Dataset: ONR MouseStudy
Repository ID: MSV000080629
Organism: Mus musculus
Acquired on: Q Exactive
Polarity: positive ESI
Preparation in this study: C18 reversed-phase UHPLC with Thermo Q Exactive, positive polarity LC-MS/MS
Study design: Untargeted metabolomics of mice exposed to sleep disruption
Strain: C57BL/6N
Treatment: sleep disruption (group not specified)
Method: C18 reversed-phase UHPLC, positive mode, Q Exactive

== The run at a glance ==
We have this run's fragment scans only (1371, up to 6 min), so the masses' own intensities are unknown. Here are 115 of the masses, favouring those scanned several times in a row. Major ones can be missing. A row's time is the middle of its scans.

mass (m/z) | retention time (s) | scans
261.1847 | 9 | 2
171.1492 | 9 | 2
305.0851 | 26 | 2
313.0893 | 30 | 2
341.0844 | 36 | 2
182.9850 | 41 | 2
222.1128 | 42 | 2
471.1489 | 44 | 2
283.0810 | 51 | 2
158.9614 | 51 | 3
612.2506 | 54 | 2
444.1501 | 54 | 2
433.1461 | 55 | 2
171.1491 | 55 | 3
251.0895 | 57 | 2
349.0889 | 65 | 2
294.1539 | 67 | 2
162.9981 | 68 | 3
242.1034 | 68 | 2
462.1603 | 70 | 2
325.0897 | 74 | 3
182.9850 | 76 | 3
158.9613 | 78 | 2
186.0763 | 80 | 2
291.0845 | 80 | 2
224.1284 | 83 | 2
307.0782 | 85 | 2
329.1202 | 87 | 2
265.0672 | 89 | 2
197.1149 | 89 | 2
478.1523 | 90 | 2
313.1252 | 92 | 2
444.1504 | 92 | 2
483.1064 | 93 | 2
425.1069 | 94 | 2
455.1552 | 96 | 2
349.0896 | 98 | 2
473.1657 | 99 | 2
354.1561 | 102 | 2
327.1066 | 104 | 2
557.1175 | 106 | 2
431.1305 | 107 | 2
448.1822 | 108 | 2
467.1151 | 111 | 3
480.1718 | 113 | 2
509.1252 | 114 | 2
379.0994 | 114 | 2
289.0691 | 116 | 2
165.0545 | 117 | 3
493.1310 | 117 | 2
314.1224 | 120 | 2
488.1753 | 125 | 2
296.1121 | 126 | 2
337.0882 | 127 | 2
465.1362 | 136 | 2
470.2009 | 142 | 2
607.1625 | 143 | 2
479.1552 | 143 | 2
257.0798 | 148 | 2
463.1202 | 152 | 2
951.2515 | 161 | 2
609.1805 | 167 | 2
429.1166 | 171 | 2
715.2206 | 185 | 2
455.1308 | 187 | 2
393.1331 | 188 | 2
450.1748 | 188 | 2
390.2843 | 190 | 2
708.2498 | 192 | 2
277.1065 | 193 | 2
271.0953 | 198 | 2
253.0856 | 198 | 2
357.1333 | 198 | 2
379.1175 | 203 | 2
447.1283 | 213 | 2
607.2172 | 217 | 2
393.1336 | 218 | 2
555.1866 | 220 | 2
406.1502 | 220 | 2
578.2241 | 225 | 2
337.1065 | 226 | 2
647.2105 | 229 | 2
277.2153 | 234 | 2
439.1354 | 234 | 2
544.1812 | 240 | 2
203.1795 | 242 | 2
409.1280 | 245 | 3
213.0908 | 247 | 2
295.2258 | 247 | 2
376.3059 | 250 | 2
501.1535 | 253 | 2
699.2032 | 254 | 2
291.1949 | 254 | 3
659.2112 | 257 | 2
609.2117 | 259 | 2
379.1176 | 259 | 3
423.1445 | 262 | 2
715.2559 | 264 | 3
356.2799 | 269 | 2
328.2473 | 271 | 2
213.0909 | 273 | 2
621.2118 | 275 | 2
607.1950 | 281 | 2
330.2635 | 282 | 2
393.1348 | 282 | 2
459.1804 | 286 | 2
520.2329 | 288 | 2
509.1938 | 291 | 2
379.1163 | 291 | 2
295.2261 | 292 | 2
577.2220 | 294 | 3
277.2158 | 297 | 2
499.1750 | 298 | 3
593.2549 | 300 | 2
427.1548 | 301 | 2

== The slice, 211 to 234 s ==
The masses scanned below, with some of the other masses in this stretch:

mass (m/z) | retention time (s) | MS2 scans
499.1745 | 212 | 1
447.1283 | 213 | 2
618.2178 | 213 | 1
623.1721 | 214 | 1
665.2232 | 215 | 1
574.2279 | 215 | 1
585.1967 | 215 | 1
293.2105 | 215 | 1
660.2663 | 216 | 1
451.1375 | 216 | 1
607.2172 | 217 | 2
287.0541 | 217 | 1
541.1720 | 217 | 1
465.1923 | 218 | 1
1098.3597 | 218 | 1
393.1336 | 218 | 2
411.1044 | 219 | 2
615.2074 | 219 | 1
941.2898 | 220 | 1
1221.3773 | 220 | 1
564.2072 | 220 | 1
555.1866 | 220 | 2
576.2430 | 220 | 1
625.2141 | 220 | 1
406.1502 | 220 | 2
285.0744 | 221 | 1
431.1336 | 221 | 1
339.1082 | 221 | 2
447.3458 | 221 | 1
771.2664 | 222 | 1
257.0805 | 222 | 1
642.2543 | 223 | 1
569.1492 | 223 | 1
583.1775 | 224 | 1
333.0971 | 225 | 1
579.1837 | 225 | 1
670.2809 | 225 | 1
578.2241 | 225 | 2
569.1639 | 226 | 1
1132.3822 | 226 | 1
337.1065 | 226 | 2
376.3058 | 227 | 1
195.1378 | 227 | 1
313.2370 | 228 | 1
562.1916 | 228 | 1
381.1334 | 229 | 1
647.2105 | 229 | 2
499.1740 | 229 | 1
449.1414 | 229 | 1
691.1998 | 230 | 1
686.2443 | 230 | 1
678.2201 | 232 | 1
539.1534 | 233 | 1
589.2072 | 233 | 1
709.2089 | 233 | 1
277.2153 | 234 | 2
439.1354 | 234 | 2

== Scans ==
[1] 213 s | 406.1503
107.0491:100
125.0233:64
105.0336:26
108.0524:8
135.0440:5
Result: C20H24NO8+; most likely C20H20O8 as [M+NH4]+. No structure assigned. Confidence 0.70.
Peaks: 135.0440 = C8H7O2+; 125.0233 = C6H5O3+; 107.0491 = C7H7O+; 105.0336 = C7H5O+

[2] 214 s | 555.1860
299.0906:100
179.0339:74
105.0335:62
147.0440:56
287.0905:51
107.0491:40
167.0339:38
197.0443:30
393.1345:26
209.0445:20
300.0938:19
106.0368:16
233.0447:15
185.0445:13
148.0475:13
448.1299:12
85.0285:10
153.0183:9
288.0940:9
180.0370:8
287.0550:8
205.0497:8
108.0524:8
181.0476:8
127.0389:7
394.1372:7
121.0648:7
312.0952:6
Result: C29H31O11+; most likely C29H30O11 as [M+H]+. No structure assigned. Confidence 0.98.
Peaks: 393.1345 = C23H21O6+; 299.0906 = C17H15O5+; 287.0905 = C16H15O5+; 287.0550 = C15H11O6+; 233.0447 = C12H9O5+; 209.0445 = C10H9O5+; 205.0497 = C11H9O4+; 197.0443 = C9H9O5+; 185.0445 = C8H9O5+; 179.0339 = C9H7O4+; 167.0339 = C8H7O4+; 153.0183 = C7H5O4+; 127.0389 = C6H7O3+; 121.0648 = C8H9O+; 107.0491 = C7H7O+; 105.0335 = C7H5O+; 85.0285 = C4H5O2+

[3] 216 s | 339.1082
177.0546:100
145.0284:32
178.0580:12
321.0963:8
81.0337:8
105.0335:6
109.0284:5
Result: Tentatively HY-N2723, COc1cc(C=CC(=O)OCC2OC(O)C(O)C(O)C2O)ccc1O or a related isomer (C16H20O9, [M+H-H2O]+). Confidence 0.51. Likely class: Cinnamic acids and derivatives.
Structure candidates for C16H20O9 [M+H-H2O]+, most likely first: HY-N2723, COc1cc(C=CC(=O)OCC2OC(O)C(O)C(O)C2O)ccc1O: 19%; Feruloyl Hexoside, COc1cc(C=CC(=O)OC2OC(CO)C(O)C(O)C2O)ccc1O: 14%; none of these: 67%
Peaks: 321.0963 = C16H17O7+; 177.0546 = C10H9O3+; 145.0284 = C9H5O2+; 109.0284 = C6H5O2+; 105.0335 = C7H5O+; 81.0337 = C5H5O+

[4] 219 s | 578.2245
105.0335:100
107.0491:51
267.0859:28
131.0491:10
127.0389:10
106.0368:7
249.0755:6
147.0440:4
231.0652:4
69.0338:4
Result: Ion formula probably C28H36NO12+. Confidence 0.66.
Peaks: 267.0859 = C13H15O6+; 249.0755 = C13H13O5+; 231.0652 = C13H11O4+; 131.0491 = C9H7O+; 127.0389 = C6H7O3+; 107.0491 = C7H7O+; 105.0335 = C7H5O+; 69.0338 = C4H5O+

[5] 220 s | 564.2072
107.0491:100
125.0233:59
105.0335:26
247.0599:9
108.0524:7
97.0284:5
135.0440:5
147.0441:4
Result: Ion formula probably C27H34NO12+. Confidence 0.59.
Peaks: 247.0599 = C13H11O5+; 135.0440 = C8H7O2+; 125.0233 = C6H5O3+; 107.0491 = C7H7O+; 105.0335 = C7H5O+; 97.0284 = C5H5O2+

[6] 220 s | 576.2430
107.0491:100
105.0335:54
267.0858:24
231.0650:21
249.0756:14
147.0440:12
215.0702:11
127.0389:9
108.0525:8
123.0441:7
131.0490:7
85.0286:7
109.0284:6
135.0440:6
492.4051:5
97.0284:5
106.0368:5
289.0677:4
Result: Ion formula probably C29H38NO11+. Confidence 0.69.
Peaks: 267.0858 = C13H15O6+; 249.0756 = C13H13O5+; 231.0650 = C13H11O4+; 215.0702 = C13H11O3+; 135.0440 = C8H7O2+; 131.0490 = C9H7O+; 127.0389 = C6H7O3+; 123.0441 = C7H7O2+; 109.0284 = C6H5O2+; 107.0491 = C7H7O+; 105.0335 = C7H5O+; 97.0284 = C5H5O2+; 85.0286 = C4H5O2+

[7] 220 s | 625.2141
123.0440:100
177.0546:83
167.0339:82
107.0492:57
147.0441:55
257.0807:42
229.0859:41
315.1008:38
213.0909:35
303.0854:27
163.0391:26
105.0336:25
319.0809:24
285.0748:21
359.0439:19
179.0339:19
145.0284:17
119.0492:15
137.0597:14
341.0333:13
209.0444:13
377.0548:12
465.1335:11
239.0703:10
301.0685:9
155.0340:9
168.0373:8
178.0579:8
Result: Ion formula probably C29H37O15+. Confidence 0.59.
Peaks: 377.0548 = C10H17O15+; 359.0439 = C10H15O14+; 341.0333 = C10H13O13+; 319.0809 = C16H15O7+; 315.1008 = C21H15O3+; 303.0854 = C16H15O6+; 285.0748 = C16H13O5+; 257.0807 = C15H13O4+; 239.0703 = C15H11O3+; 229.0859 = C14H13O3+; 213.0909 = C14H13O2+; 209.0444 = C10H9O5+; 179.0339 = C9H7O4+; 177.0546 = C10H9O3+; 167.0339 = C8H7O4+; 163.0391 = C9H7O3+; 155.0340 = C7H7O4+; 145.0284 = C9H5O2+; 137.0597 = C8H9O2+; 123.0440 = C7H7O2+; 119.0492 = C8H7O+; 107.0492 = C7H7O+; 105.0336 = C7H5O+

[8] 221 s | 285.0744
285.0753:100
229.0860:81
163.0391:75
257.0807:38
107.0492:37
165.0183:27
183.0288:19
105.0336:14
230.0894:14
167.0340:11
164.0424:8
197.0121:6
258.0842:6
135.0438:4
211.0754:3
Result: The ion is C16H13O5+. Confidence 1.00. Likely class: Isoflavonoids.
Peaks: 285.0753 = C16H13O5+ precursor; 257.0807 = C15H13O4+; 229.0860 = C14H13O3+; 211.0754 = C14H11O2+; 183.0288 = C8H7O5+; 167.0340 = C8H7O4+; 165.0183 = C8H5O4+; 163.0391 = C9H7O3+; 135.0438 = C8H7O2+; 107.0492 = C7H7O+; 105.0336 = C7H5O+

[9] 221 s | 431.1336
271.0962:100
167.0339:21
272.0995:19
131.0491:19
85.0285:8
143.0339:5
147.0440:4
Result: C22H23O9+; most likely C22H22O9 as [M+H]+. No structure assigned. Confidence 0.99. Likely class: Flavonoids.
Peaks: 271.0962 = C16H15O4+; 167.0339 = C8H7O4+; 143.0339 = C6H7O4+; 131.0491 = C9H7O+; 85.0285 = C4H5O2+

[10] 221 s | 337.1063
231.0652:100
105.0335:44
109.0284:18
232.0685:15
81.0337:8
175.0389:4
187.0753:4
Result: Ion formula probably C20H17O5+. Confidence 0.76.
Structure candidates for C20H16O5 [M+H]+, most likely first: O=C1C=CC2OC(c3ccccc3)C(OC(=O)c3ccccc3)C2O1: 12%; O=C(OC1C=CC(=O)C2OC(c3ccccc3)OC12)c1ccccc1 (in silico): 4%; none of these: 84%
Peaks: 231.0652 = C13H11O4+; 187.0753 = C12H11O2+; 175.0389 = C10H7O3+; 109.0284 = C6H5O2+; 105.0335 = C7H5O+; 81.0337 = C5H5O+

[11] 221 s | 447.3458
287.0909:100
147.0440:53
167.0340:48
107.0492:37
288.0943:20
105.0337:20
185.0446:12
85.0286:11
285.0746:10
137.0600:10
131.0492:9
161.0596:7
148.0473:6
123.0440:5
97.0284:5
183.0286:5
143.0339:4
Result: Ion formula probably C28H47O4+. Confidence 0.68.
Peaks: 167.0340 = C8H7O4+; 161.0596 = C10H9O2+; 143.0339 = C6H7O4+; 137.0600 = C8H9O2+; 131.0492 = C9H7O+; 123.0440 = C7H7O2+; 107.0492 = C7H7O+; 105.0337 = C7H5O+; 97.0284 = C5H5O2+; 85.0286 = C4H5O2+

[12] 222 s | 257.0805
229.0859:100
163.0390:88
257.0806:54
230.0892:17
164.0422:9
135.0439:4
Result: The ion is C15H13O4+. Confidence 1.00.
Peaks: 257.0806 = C15H13O4+ precursor; 229.0859 = C14H13O3+; 163.0390 = C9H7O3+; 135.0439 = C8H7O2+

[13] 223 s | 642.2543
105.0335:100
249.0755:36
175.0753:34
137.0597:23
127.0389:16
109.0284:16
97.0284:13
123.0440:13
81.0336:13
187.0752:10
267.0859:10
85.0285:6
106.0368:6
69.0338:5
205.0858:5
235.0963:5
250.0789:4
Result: C33H40NO12+; most likely C33H36O12 as [M+NH4]+. No structure assigned. Confidence 0.98. Likely class: Lignan glycosides.
Structure candidates for C33H36O12 [M+NH4]+, most likely first: COc1cc(C2OCC3C(c4ccc(OC5OC(COC(=O)c6ccccc6)C(O)C(O)C5O)c(OC)c4)OCC23)ccc1O (in silico): 18%; none of these: 82%
Peaks: 267.0859 = C13H15O6+; 249.0755 = C13H13O5+; 235.0963 = C13H15O4+; 205.0858 = C12H13O3+; 187.0752 = C12H11O2+; 175.0753 = C11H11O2+; 137.0597 = C8H9O2+; 127.0389 = C6H7O3+; 123.0440 = C7H7O2+; 109.0284 = C6H5O2+; 105.0335 = C7H5O+; 97.0284 = C5H5O2+; 85.0285 = C4H5O2+; 81.0336 = C5H5O+; 69.0338 = C4H5O+

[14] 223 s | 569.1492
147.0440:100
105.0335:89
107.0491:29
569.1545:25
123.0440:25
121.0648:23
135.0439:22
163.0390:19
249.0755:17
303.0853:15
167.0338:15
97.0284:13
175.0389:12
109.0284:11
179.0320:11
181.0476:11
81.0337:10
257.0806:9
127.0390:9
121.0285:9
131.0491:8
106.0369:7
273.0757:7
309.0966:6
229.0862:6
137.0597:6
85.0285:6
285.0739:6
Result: Ion formula probably C25H29O15+. Confidence 0.57.
Peaks: 569.1545 = C25H29O15+ precursor; 309.0966 = C15H17O7+; 303.0853 = C16H15O6+; 285.0739 = C16H13O5+; 273.0757 = C15H13O5+; 257.0806 = C15H13O4+; 249.0755 = C13H13O5+; 229.0862 = C14H13O3+; 175.0389 = C10H7O3+; 167.0338 = C8H7O4+; 163.0390 = C9H7O3+; 137.0597 = C8H9O2+; 135.0439 = C8H7O2+; 131.0491 = C9H7O+; 127.0390 = C6H7O3+; 123.0440 = C7H7O2+; 121.0648 = C8H9O+; 121.0285 = C7H5O2+; 109.0284 = C6H5O2+; 107.0491 = C7H7O+; 105.0335 = C7H5O+; 97.0284 = C5H5O2+; 85.0285 = C4H5O2+; 81.0337 = C5H5O+

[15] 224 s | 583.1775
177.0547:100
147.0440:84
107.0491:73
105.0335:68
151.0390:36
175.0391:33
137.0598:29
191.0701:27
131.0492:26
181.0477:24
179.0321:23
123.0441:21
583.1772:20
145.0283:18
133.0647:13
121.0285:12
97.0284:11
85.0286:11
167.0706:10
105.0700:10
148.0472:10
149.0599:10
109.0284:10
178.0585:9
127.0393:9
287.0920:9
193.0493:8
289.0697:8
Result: Candidate ion formulas, none certain: C28H32NaO12+, score 0.11. Low-mass fragments fit 105.0700 C8H9+, 85.0286 C4H5O2+.

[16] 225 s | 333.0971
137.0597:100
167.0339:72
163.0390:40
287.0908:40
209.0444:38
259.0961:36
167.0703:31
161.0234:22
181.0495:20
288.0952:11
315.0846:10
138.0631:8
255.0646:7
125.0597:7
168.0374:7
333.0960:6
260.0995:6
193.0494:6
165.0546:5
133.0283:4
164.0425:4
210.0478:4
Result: C17H17O7+; most likely C17H16O7 as [M+H]+. No structure assigned. Confidence 0.99. Likely class: Flavonoids.
Structure candidates for C17H16O7 [M+H]+, most likely first: Blumeatin B, COc1cc(O)c2c(c1)OC(c1ccc(OC)c(O)c1)C(O)C2=O: 19%; 3,4',5-Trihydroxy-3',7-dimethoxyflavanone, COc1cc(O)c2c(c1)OC(c1ccc(O)c(OC)c1)C(O)C2=O: 8%; none of these: 73%
Peaks: 333.0960 = C17H17O7+ precursor; 315.0846 = C17H15O6+; 287.0908 = C16H15O5+; 259.0961 = C15H15O4+; 255.0646 = C15H11O4+; 209.0444 = C10H9O5+; 193.0494 = C10H9O4+; 181.0495 = C9H9O4+; 167.0703 = C9H11O3+; 167.0339 = C8H7O4+; 165.0546 = C9H9O3+; 163.0390 = C9H7O3+; 161.0234 = C9H5O3+; 137.0597 = C8H9O2+; 133.0283 = C8H5O2+; 125.0597 = C7H9O2+

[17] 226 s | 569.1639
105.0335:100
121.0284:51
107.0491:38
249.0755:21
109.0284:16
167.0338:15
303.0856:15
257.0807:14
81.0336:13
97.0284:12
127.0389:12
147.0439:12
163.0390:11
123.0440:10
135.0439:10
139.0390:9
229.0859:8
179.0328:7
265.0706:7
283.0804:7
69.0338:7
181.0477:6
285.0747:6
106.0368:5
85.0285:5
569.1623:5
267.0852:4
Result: C29H29O12+; most likely C29H28O12 as [M+H]+. No structure assigned. Confidence 0.97. Likely class: Flavonoids.
Peaks: 569.1623 = C29H29O12+ precursor; 303.0856 = C16H15O6+; 285.0747 = C16H13O5+; 283.0804 = C13H15O7+; 267.0852 = C13H15O6+; 265.0706 = C13H13O6+; 257.0807 = C15H13O4+; 249.0755 = C13H13O5+; 229.0859 = C14H13O3+; 179.0328 = C9H7O4+; 167.0338 = C8H7O4+; 163.0390 = C9H7O3+; 139.0390 = C7H7O3+; 135.0439 = C8H7O2+; 127.0389 = C6H7O3+; 123.0440 = C7H7O2+; 121.0284 = C7H5O2+; 109.0284 = C6H5O2+; 107.0491 = C7H7O+; 105.0335 = C7H5O+; 97.0284 = C5H5O2+; 85.0285 = C4H5O2+; 81.0336 = C5H5O+; 69.0338 = C4H5O+

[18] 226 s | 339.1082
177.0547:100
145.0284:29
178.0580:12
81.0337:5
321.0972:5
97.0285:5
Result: Tentatively HY-N2723, COc1cc(C=CC(=O)OCC2OC(O)C(O)C(O)C2O)ccc1O or a related isomer (C16H20O9, [M+H-H2O]+). Confidence 0.51. Likely class: Cinnamic acids and derivatives.
Structure candidates for C16H20O9 [M+H-H2O]+, most likely first: HY-N2723, COc1cc(C=CC(=O)OCC2OC(O)C(O)C(O)C2O)ccc1O: 19%; Feruloyl Hexoside, COc1cc(C=CC(=O)OC2OC(CO)C(O)C(O)C2O)ccc1O: 14%; none of these: 67%
Peaks: 321.0972 = C16H17O7+; 177.0547 = C10H9O3+; 145.0284 = C9H5O2+; 97.0285 = C5H5O2+; 81.0337 = C5H5O+

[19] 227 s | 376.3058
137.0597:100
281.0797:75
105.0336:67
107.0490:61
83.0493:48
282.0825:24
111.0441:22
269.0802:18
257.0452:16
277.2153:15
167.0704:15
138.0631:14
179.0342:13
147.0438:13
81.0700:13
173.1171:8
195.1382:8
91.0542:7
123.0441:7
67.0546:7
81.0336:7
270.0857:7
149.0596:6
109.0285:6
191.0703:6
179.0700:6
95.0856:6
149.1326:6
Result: Ion formula probably C20H42NO5+. A better scan would help confirm this. Confidence 0.80.
Peaks: 277.2153 = C18H29O2+; 195.1382 = C12H19O2+; 173.1171 = C9H17O3+; 167.0704 = C9H11O3+; 149.1326 = C11H17+; 149.0596 = C9H9O2+; 137.0597 = C8H9O2+; 123.0441 = C7H7O2+; 111.0441 = C6H7O2+; 109.0285 = C6H5O2+; 107.0490 = C7H7O+; 105.0336 = C7H5O+; 95.0856 = C7H11+; 91.0542 = C7H7+; 83.0493 = C5H7O+; 81.0700 = C6H9+; 81.0336 = C5H5O+; 67.0546 = C5H7+

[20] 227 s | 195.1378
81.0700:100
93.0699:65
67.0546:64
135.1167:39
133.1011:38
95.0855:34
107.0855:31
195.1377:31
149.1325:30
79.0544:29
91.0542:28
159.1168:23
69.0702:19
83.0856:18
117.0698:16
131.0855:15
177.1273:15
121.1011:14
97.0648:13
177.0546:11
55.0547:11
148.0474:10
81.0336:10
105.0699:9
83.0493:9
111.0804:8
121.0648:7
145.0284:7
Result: The ion is C12H19O2+. Confidence 1.00.
Peaks: 195.1377 = C12H19O2+ precursor; 177.1273 = C12H17O+; 159.1168 = C12H15+; 149.1325 = C11H17+; 135.1167 = C10H15+; 133.1011 = C10H13+; 131.0855 = C10H11+; 121.1011 = C9H13+; 121.0648 = C8H9O+; 117.0698 = C9H9+; 111.0804 = C7H11O+; 107.0855 = C8H11+; 105.0699 = C8H9+; 97.0648 = C6H9O+; 95.0855 = C7H11+; 93.0699 = C7H9+; 91.0542 = C7H7+; 83.0856 = C6H11+; 83.0493 = C5H7O+; 81.0700 = C6H9+; 81.0336 = C5H5O+; 79.0544 = C6H7+; 69.0702 = C5H9+; 67.0546 = C5H7+; 55.0547 = C4H7+

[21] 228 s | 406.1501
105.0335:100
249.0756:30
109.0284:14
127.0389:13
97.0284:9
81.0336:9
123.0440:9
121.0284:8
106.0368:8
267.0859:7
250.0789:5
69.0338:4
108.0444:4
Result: C20H24NO8+; most likely C20H20O8 as [M+NH4]+. No structure assigned. Confidence 0.98.
Structure candidates for C20H20O8 [M+NH4]+, most likely first: O=C(OCC1OC(OC(=O)c2ccccc2)C(O)C(O)C1O)c1ccccc1 (in silico): 11%; O=C(OCC1OC(O)C(O)C(OC(=O)c2ccccc2)C1O)c1ccccc1: 4%; none of these: 85%
Peaks: 267.0859 = C13H15O6+; 249.0756 = C13H13O5+; 127.0389 = C6H7O3+; 123.0440 = C7H7O2+; 121.0284 = C7H5O2+; 109.0284 = C6H5O2+; 105.0335 = C7H5O+; 97.0284 = C5H5O2+; 81.0336 = C5H5O+; 69.0338 = C4H5O+

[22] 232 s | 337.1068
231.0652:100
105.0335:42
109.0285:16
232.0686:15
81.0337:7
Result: Ion formula probably C20H17O5+. Confidence 0.76.
Structure candidates for C20H16O5 [M+H]+, most likely first: O=C1C=CC2OC(c3ccccc3)C(OC(=O)c3ccccc3)C2O1: 12%; O=C(OC1C=CC(=O)C2OC(c3ccccc3)OC12)c1ccccc1 (in silico): 4%; none of these: 84%
Peaks: 231.0652 = C13H11O4+; 109.0285 = C6H5O2+; 105.0335 = C7H5O+; 81.0337 = C5H5O+

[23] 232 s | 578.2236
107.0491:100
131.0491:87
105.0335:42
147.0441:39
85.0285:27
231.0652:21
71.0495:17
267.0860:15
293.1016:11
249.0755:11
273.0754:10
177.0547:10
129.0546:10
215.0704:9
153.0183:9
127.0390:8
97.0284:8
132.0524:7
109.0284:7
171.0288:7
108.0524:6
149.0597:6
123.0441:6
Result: Candidate ion formulas, none certain: C28H36NO12+, score 0.23. Low-mass fragments fit 85.0285 C4H5O2+.

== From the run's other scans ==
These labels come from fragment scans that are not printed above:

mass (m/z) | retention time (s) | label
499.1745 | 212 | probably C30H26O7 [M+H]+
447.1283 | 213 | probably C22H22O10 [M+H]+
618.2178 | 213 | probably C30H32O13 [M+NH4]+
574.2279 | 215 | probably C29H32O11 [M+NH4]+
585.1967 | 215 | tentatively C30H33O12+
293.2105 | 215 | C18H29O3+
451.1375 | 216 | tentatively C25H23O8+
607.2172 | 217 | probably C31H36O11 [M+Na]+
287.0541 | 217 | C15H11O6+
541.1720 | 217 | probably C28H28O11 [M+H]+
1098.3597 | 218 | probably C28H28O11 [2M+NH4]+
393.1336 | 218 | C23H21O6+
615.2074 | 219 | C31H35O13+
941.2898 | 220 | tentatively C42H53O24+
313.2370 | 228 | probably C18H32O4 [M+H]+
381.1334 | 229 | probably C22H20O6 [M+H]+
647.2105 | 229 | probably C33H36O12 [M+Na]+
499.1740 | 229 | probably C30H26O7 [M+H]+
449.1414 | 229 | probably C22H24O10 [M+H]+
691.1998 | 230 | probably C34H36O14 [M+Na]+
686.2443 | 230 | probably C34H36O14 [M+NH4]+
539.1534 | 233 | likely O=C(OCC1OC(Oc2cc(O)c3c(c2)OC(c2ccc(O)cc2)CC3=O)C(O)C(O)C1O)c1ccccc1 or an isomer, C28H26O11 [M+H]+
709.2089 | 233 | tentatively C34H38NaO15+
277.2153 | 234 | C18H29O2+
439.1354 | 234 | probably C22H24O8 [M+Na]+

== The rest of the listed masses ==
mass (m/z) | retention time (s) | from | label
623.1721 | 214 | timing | probably [M+Na]+ of the molecule that gives 618.2178 (C30H32O13)
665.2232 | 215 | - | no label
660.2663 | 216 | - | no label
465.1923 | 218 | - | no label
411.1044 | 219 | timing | probably [M+Na]+ of the molecule that gives 406.1502 (C20H20O8)
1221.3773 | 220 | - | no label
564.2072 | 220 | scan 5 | tentatively C27H34NO12+
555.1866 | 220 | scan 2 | probably C29H30O11 [M+H]+
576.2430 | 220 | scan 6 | tentatively C29H38NO11+
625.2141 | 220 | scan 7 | tentatively C29H37O15+
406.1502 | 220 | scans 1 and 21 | probably C20H20O8 [M+NH4]+
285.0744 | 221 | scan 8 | C16H13O5+
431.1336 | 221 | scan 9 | probably C22H22O9 [M+H]+
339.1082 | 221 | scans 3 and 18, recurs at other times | tentatively HY-N2723 or an isomer, C16H20O9 [M+H-H2O]+ (perhaps background, or a peak's tail)
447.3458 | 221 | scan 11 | tentatively C28H47O4+
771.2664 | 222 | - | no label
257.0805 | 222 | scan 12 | C15H13O4+
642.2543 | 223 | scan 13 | probably C33H36O12 [M+NH4]+
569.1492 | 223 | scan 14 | tentatively C25H29O15+
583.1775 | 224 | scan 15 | no label
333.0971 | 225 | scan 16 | probably C17H16O7 [M+H]+
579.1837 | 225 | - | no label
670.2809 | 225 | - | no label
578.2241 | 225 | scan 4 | tentatively C28H36NO12+
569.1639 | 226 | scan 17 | probably C29H28O12 [M+H]+
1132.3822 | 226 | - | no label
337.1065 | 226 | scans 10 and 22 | tentatively C20H17O5+
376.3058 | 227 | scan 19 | tentatively C20H42NO5+
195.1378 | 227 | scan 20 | C12H19O2+
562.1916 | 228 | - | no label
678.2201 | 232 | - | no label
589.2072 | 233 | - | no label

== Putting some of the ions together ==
- At 213 s, 2 masses probably come from one molecule, C30H32O13: 618.2178 [M+NH4]+ and 623.1721 [M+Na]+.
- At 220 s, 2 masses probably come from one molecule, C20H20O8: 406.1502 [M+NH4]+ and 411.1044 [M+Na]+.